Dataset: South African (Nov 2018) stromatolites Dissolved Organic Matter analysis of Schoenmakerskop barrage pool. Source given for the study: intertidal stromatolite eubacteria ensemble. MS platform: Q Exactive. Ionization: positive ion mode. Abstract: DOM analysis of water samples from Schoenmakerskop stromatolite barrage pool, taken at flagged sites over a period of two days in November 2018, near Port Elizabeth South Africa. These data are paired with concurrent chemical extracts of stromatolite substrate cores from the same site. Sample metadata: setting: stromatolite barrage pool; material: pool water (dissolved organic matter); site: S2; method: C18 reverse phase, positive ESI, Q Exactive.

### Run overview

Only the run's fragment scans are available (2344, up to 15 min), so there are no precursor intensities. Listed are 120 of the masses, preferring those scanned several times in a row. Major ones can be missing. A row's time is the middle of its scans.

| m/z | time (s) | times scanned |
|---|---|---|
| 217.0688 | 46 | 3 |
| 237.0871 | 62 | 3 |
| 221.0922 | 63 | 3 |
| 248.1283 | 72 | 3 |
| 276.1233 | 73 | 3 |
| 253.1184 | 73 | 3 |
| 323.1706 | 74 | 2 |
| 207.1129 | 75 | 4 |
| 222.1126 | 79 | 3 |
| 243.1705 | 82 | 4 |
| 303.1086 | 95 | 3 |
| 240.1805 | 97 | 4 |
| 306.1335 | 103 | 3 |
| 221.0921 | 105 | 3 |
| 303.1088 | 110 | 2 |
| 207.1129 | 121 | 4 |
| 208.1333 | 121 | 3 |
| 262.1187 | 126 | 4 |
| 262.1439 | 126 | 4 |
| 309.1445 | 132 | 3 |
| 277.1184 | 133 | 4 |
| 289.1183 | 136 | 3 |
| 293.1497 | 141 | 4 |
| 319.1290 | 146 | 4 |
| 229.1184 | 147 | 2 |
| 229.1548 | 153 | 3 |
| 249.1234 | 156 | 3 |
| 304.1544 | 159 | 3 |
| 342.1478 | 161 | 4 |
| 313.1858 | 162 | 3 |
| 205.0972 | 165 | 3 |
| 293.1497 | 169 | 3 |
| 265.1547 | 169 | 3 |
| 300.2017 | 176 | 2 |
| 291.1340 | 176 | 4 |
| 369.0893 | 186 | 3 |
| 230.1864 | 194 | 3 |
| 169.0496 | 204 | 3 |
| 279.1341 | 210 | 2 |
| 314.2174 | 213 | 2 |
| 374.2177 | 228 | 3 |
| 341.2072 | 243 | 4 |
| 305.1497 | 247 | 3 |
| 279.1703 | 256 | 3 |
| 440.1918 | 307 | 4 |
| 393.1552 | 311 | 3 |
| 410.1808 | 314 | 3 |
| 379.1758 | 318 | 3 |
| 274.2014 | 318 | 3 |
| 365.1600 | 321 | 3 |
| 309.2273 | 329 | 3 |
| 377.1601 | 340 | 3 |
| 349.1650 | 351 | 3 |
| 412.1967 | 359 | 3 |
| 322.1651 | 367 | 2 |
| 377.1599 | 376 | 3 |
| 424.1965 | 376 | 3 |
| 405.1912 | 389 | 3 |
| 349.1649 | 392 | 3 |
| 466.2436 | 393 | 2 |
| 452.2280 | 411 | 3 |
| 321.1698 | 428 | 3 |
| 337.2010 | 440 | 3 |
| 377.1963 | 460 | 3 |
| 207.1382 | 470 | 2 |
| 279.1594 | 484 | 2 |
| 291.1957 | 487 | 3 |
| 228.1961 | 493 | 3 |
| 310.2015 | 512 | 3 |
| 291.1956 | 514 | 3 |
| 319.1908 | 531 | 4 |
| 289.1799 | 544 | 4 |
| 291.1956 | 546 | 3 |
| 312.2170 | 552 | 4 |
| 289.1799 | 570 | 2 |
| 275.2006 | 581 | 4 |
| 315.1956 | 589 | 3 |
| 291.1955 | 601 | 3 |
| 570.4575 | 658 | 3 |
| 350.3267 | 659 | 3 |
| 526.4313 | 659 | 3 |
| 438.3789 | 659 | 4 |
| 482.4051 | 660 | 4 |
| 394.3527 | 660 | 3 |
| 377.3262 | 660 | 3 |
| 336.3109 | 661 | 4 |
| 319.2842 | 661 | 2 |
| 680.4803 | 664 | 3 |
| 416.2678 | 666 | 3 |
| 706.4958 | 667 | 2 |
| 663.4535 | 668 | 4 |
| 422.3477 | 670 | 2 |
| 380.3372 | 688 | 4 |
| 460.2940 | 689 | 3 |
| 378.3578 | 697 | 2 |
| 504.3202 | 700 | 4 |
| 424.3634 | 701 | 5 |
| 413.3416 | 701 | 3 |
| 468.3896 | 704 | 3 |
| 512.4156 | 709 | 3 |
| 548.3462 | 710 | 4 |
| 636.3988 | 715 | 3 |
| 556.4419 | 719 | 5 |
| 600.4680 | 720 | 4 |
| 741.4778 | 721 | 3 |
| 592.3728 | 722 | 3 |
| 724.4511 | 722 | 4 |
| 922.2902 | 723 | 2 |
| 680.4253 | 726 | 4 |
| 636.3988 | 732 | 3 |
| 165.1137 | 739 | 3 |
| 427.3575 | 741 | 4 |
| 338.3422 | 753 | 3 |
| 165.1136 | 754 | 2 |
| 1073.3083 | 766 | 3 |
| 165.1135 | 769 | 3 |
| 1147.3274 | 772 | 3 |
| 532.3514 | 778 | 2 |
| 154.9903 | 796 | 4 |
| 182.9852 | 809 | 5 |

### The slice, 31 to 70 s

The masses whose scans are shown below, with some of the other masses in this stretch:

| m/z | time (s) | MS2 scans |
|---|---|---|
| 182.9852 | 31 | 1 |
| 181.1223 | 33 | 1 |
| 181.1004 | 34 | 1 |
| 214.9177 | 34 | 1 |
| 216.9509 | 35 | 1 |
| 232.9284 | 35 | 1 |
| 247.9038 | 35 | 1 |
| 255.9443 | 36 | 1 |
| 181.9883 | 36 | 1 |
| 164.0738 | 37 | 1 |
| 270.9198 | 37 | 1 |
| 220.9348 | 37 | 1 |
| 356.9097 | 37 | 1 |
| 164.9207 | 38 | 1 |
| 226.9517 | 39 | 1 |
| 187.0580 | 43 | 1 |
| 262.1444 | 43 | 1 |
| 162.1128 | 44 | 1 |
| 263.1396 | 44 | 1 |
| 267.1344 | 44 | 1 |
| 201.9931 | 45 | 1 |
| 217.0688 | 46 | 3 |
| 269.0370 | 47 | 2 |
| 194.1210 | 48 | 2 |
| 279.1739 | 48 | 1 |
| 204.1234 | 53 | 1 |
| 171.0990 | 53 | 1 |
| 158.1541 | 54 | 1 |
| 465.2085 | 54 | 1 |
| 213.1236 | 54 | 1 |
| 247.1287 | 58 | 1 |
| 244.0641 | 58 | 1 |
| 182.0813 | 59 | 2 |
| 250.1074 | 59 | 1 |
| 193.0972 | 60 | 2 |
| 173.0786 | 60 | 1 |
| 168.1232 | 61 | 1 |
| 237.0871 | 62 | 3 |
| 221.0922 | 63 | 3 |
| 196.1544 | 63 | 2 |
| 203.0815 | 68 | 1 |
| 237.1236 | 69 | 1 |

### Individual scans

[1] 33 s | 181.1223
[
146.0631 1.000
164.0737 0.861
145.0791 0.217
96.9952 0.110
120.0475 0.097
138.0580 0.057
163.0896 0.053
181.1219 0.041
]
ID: Ion formula C11H17O2+; adduct and structure open. A better scan would help confirm this. Some main peaks are unassigned, so the spectrum may be mixed.

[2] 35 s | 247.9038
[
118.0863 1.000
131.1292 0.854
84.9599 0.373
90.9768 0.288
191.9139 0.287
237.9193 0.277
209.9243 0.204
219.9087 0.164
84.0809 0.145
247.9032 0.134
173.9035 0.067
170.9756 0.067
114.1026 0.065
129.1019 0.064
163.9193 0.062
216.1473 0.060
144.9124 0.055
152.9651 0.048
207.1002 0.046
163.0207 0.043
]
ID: Precursor loses CO to 219.9087.

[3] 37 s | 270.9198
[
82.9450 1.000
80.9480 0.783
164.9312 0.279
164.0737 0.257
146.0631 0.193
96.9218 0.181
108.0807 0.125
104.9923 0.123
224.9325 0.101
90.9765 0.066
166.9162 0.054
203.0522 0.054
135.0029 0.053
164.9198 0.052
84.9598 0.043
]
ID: Reads as inorganic or metal-containing ion. Estimated probability 0.65.

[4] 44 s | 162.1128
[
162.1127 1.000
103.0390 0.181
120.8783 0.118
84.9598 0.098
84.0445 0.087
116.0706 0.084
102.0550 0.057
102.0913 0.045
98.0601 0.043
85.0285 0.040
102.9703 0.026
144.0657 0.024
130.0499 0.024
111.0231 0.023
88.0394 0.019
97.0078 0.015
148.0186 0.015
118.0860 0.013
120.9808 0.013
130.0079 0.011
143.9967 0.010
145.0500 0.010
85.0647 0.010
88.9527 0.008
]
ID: Tentative composition C7H16NO3+. Estimated probability 0.78.
Peak assignments: 162.1127: C7H16NO3+ precursor; 118.0860: C5H12NO2+; 116.0706: C5H10NO2+; 103.0390: C4H7O3+; 102.0913: C5H12NO+; 102.0550: C4H8NO2+; 98.0601: C5H8NO+; 88.0394: C3H6NO2+; 85.0647: C5H9O+; 85.0285: C4H5O2+; 84.0445: C4H6NO+

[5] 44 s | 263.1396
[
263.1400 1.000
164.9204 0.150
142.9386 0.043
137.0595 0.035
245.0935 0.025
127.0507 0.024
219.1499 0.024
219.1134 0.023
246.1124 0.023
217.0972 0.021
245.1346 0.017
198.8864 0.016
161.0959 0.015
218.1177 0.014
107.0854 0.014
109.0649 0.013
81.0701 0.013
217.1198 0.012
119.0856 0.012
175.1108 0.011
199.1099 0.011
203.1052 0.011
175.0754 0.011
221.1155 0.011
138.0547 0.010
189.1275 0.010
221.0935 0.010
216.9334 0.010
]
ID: Precursor loses NH3 to 246.1124, CO2 to 219.1499, C2H6O to 217.0972. Small ions: 138.0547 C7H8NO2+, 137.0595 C8H9O2+, 119.0856 C9H11+, 109.0649 C7H9O+, 107.0854 C8H11+, 81.0701 C6H9+.

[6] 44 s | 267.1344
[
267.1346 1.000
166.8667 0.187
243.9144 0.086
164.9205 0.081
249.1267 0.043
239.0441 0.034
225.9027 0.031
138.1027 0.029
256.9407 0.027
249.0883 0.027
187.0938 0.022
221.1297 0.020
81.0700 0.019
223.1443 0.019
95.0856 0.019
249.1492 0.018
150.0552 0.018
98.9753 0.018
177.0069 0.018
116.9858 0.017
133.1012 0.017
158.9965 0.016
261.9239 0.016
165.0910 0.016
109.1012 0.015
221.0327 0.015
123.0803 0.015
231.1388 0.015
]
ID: Precursor loses CO2 to 223.1443, CH2O2 to 221.1297. Small ions: 165.0910 C10H13O2+, 138.1027 C7H12N3+, 133.1012 C10H13+, 123.0803 C8H11O+, 109.1012 C8H13+, 95.0856 C7H11+, 81.0700 C6H9+.

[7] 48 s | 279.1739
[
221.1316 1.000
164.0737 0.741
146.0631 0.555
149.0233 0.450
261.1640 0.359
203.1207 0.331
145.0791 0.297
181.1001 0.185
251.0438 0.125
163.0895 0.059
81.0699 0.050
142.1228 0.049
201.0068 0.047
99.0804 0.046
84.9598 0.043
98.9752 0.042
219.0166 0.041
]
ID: Tentative composition C12H27N2O3S+. Estimated probability 0.77.
Peak assignments: 221.1316: C9H21N2O2S+; 203.1207: C9H19N2OS+; 181.1001: C6H17N2O2S+; 164.0737: C6H14NO2S+; 163.0895: C6H15N2OS+; 146.0631: C6H12NOS+; 145.0791: C6H13N2S+; 142.1228: C8H16NO+; 99.0804: C6H11O+; 81.0699: C6H9+

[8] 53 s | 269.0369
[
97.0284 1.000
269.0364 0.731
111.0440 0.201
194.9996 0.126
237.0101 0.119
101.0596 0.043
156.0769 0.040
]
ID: Precursor loses CH4O to 237.0101. Candidate ion formulas, none certain: C16H10ClO2+, score 0.13.

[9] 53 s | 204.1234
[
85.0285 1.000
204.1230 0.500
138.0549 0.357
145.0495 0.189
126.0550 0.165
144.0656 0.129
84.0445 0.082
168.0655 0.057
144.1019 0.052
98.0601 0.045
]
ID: Tentatively Acetylcarnitine, CC(=O)OC(CC(=O)O)C[N+](C)(C)C or a related isomer (C9H18NO4, [M]+). Estimated probability 0.57. Class: Fatty Acyls.
Peak assignments: 204.1230: C9H18NO4+ precursor; 145.0495: C6H9O4+; 144.1019: C7H14NO2+; 144.0656: C6H10NO3+; 138.0549: C7H8NO2+; 126.0550: C6H8NO2+; 98.0601: C5H8NO+; 85.0285: C4H5O2+; 84.0445: C4H6NO+

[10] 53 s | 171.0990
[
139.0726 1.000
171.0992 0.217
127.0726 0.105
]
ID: Likely 2-N-(methoxymethyl)-1,3,5-triazine-2,4,6-triamine, COCNc1nc(N)nc(N)n1 (C5H10N6O, [M+H]+). Estimated probability 0.71. Class: Triazines.
Possible structures for C5H10N6O [M+H]+ (probability): 2-N-(methoxymethyl)-1,3,5-triazine-2,4,6-triamine, COCNc1nc(N)nc(N)n1, p=0.71; not listed, p=0.29

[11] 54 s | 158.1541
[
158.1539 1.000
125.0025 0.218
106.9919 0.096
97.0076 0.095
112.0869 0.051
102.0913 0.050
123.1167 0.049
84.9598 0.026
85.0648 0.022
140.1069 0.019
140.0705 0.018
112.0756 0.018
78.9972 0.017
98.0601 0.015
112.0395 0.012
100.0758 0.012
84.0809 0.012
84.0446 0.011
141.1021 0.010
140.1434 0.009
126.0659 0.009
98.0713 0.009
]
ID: Tentative composition C9H20NO+. A better scan would help confirm this.

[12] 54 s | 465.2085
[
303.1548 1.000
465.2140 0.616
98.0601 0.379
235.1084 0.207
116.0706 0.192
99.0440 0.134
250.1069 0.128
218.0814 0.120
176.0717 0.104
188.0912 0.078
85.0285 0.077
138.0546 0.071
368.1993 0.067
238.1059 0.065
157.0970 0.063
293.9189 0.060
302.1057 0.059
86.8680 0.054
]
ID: Precursor loses C6H10O5 to 303.1548. Small ions: 157.0970 C7H13N2O2+, 138.0546 C7H8NO2+, 116.0706 C5H10NO2+, 99.0440 C5H7O2+, 98.0601 C5H8NO+, 85.0285 C4H5O2+.

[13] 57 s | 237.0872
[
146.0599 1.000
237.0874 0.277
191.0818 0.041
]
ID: Ion formula C11H13N2O4+; adduct and structure open. A better scan would help confirm this. Estimated probability 0.97.
Possible structures for C11H12N2O4 [M+H]+ (probability): 3-(3-hydroxy-2-oxo-2,3-dihydro-1H-indol-3-yl)-alanine, NC(CC1(O)C(=O)Nc2ccccc21)C(=O)O, p=0.31; O=C(O)C(Cc1c[nH]c2ccc(O)cc12)NO, p=0.05; Formylkynurenine, NC(CC(=O)c1ccccc1NC=O)C(=O)O, p=0.04; not listed, p=0.60
Peak assignments: 237.0874: C11H13N2O4+ precursor; 191.0818: C10H11N2O2+; 146.0599: C9H8NO+

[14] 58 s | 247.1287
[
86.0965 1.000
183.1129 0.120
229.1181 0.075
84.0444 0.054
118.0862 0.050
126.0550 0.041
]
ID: Likely formula C10H18N2O5 ([M+H]+, ion C10H19N2O5+). Estimated probability 0.98. Class: Carboxylic acids and derivatives.
Possible structures for C10H18N2O5 [M+H]+ (probability): Leu-Asp, CC(C)CC(N)C(=O)NC(CC(=O)O)C(=O)O, p=0.06; Ile-Asp, CCC(C)C(N)C(=O)NC(CC(=O)O)C(=O)O, p=0.05; not listed, p=0.89
Peak assignments: 229.1181: C10H17N2O4+; 183.1129: C9H15N2O2+; 126.0550: C6H8NO2+; 118.0862: C5H12NO2+; 86.0965: C5H12N+; 84.0444: C4H6NO+

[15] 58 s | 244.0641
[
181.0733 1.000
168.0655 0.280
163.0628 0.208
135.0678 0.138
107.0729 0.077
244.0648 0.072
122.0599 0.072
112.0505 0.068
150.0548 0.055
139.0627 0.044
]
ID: Candidate ion formulas, none certain: C10H14NO4S+, score 0.69. The first would be C10H13NO4S as [M+H]+. Under C10H14NO4S+: assigned ions: 168.0655 C8H10NO3+, 150.0548 C8H8NO2+, 122.0599 C7H8NO+.

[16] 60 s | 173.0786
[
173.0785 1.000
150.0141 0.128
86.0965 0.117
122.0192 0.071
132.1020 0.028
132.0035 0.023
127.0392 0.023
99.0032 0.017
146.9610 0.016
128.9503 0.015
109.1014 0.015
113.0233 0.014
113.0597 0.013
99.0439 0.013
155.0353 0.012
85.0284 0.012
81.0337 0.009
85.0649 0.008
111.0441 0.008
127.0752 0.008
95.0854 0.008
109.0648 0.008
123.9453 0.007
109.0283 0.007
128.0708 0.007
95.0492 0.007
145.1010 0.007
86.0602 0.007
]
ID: Small ions: 128.0708 C6H10NO2+, 127.0392 C6H7O3+, 113.0233 C5H5O3+, 99.0439 C5H7O2+.

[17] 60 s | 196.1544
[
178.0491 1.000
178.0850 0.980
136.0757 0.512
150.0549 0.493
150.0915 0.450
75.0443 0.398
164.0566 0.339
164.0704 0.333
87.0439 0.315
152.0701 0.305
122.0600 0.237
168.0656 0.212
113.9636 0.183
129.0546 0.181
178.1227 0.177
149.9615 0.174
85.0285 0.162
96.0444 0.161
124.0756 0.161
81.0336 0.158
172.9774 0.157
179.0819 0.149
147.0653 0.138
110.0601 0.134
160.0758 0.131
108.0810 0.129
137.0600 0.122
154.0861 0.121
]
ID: Tentative composition C8H22NO4+. A better scan would help confirm this.

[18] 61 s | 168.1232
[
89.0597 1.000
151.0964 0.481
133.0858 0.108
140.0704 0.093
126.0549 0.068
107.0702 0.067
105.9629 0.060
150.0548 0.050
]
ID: Likely Triethylene glycol, OCCOCCOCCO (C6H14O4, [M+NH4]+). Estimated probability 0.81. Class: Organooxygen compounds.
Possible structures for C6H14O4 [M+NH4]+ (probability): Triethylene glycol, OCCOCCOCCO, p=0.81; not listed, p=0.19
Peak assignments: 151.0964: C6H15O4+; 133.0858: C6H13O3+; 107.0702: C4H11O3+ (piece *OCCOCCO); 89.0597: C4H9O2+ (piece *CCOCCO)

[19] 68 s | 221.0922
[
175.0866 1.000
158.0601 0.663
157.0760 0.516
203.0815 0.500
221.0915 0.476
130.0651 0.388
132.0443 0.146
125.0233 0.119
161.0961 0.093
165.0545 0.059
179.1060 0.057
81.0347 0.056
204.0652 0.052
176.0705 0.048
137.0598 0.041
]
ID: Tentatively Oxindolylalanine, NC(CC1C(=O)Nc2ccccc21)C(=O)O (C11H12N2O3, [M+H]+). Estimated probability 0.61.
Possible structures for C11H12N2O3 [M+H]+ (probability): Oxindolylalanine, NC(CC1C(=O)Nc2ccccc21)C(=O)O, p=0.61; O=C(O)C1CC2c3ccccc3NOC2N1, p=0.04; 2-(3-amino-2-oxo-3,4-dihydro-1H-quinolin-4-yl)acetic acid, NC1C(=O)Nc2ccccc2C1CC(=O)O, p=0.04; O=C(O)C1CC2(O)c3ccccc3NC2N1, p=0.03; not listed, p=0.28
Peak assignments: 221.0915: C11H13N2O3+ precursor; 204.0652: C11H10NO3+; 203.0815: C11H11N2O2+; 176.0705: C10H10NO2+; 175.0866: C10H11N2O+; 165.0545: C9H9O3+; 158.0601: C10H8NO+; 157.0760: C10H9N2+; 137.0598: C8H9O2+; 132.0443: C8H6NO+; 130.0651: C9H8N+; 125.0233: C6H5O3+

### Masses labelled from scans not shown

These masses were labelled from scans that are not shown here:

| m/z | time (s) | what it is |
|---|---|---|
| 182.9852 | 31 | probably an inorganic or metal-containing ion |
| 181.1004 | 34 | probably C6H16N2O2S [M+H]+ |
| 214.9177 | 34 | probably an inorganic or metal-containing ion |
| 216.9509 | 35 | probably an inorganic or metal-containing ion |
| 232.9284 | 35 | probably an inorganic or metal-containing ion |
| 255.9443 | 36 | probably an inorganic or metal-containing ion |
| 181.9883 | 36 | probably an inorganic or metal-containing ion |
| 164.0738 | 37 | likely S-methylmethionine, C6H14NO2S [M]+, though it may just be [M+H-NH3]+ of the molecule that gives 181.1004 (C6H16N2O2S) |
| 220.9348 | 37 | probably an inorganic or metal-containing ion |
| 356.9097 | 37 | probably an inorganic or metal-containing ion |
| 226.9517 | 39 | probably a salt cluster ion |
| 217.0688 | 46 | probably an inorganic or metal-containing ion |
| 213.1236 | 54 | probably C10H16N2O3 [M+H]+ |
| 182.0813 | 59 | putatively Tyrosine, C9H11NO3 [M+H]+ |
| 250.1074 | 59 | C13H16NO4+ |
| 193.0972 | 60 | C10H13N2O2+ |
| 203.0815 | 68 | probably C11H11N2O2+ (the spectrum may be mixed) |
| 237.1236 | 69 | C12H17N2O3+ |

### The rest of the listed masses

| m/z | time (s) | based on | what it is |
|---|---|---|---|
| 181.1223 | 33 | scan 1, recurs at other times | probably C11H17O2+ (the spectrum may be mixed) (perhaps background, or a peak's tail) |
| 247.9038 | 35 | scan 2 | unknown |
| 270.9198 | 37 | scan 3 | probably an inorganic or metal-containing ion |
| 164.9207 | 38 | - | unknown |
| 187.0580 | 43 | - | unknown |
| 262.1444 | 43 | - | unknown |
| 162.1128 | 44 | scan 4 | tentatively C7H16NO3+ |
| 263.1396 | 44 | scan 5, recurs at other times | unknown (perhaps background, or a peak's tail) |
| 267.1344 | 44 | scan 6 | unknown |
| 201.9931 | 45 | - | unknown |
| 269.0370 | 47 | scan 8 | unknown |
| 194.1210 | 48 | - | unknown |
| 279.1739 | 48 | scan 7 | tentatively C12H27N2O3S+ |
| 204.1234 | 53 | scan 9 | tentatively Acetylcarnitine or an isomer, C9H18NO4 [M]+ |
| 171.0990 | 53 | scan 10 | likely 2-N-(methoxymethyl)-1,3,5-triazine-2,4,6-triamine, C5H10N6O [M+H]+ |
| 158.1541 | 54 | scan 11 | tentatively C9H20NO+ |
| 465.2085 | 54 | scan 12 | unknown |
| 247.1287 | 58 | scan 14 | probably C10H18N2O5 [M+H]+ |
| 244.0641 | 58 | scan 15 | unknown |
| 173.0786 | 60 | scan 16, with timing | probably [M+Na]+ of the molecule that gives 168.1232 (likely Triethylene glycol), usually a lab contaminant |
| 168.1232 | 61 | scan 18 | likely Triethylene glycol, C6H14O4 [M+NH4]+, usually a lab contaminant |
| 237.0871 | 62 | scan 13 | probably C11H13N2O4+ |
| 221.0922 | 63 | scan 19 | tentatively Oxindolylalanine, C11H12N2O3 [M+H]+ |
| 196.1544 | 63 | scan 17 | tentatively C8H22NO4+ |

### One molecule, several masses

- At 61 s, 2 masses probably come from one molecule, likely Triethylene glycol (C6H14O4), usually a lab contaminant: 168.1232 [M+NH4]+ and 173.0786 [M+Na]+.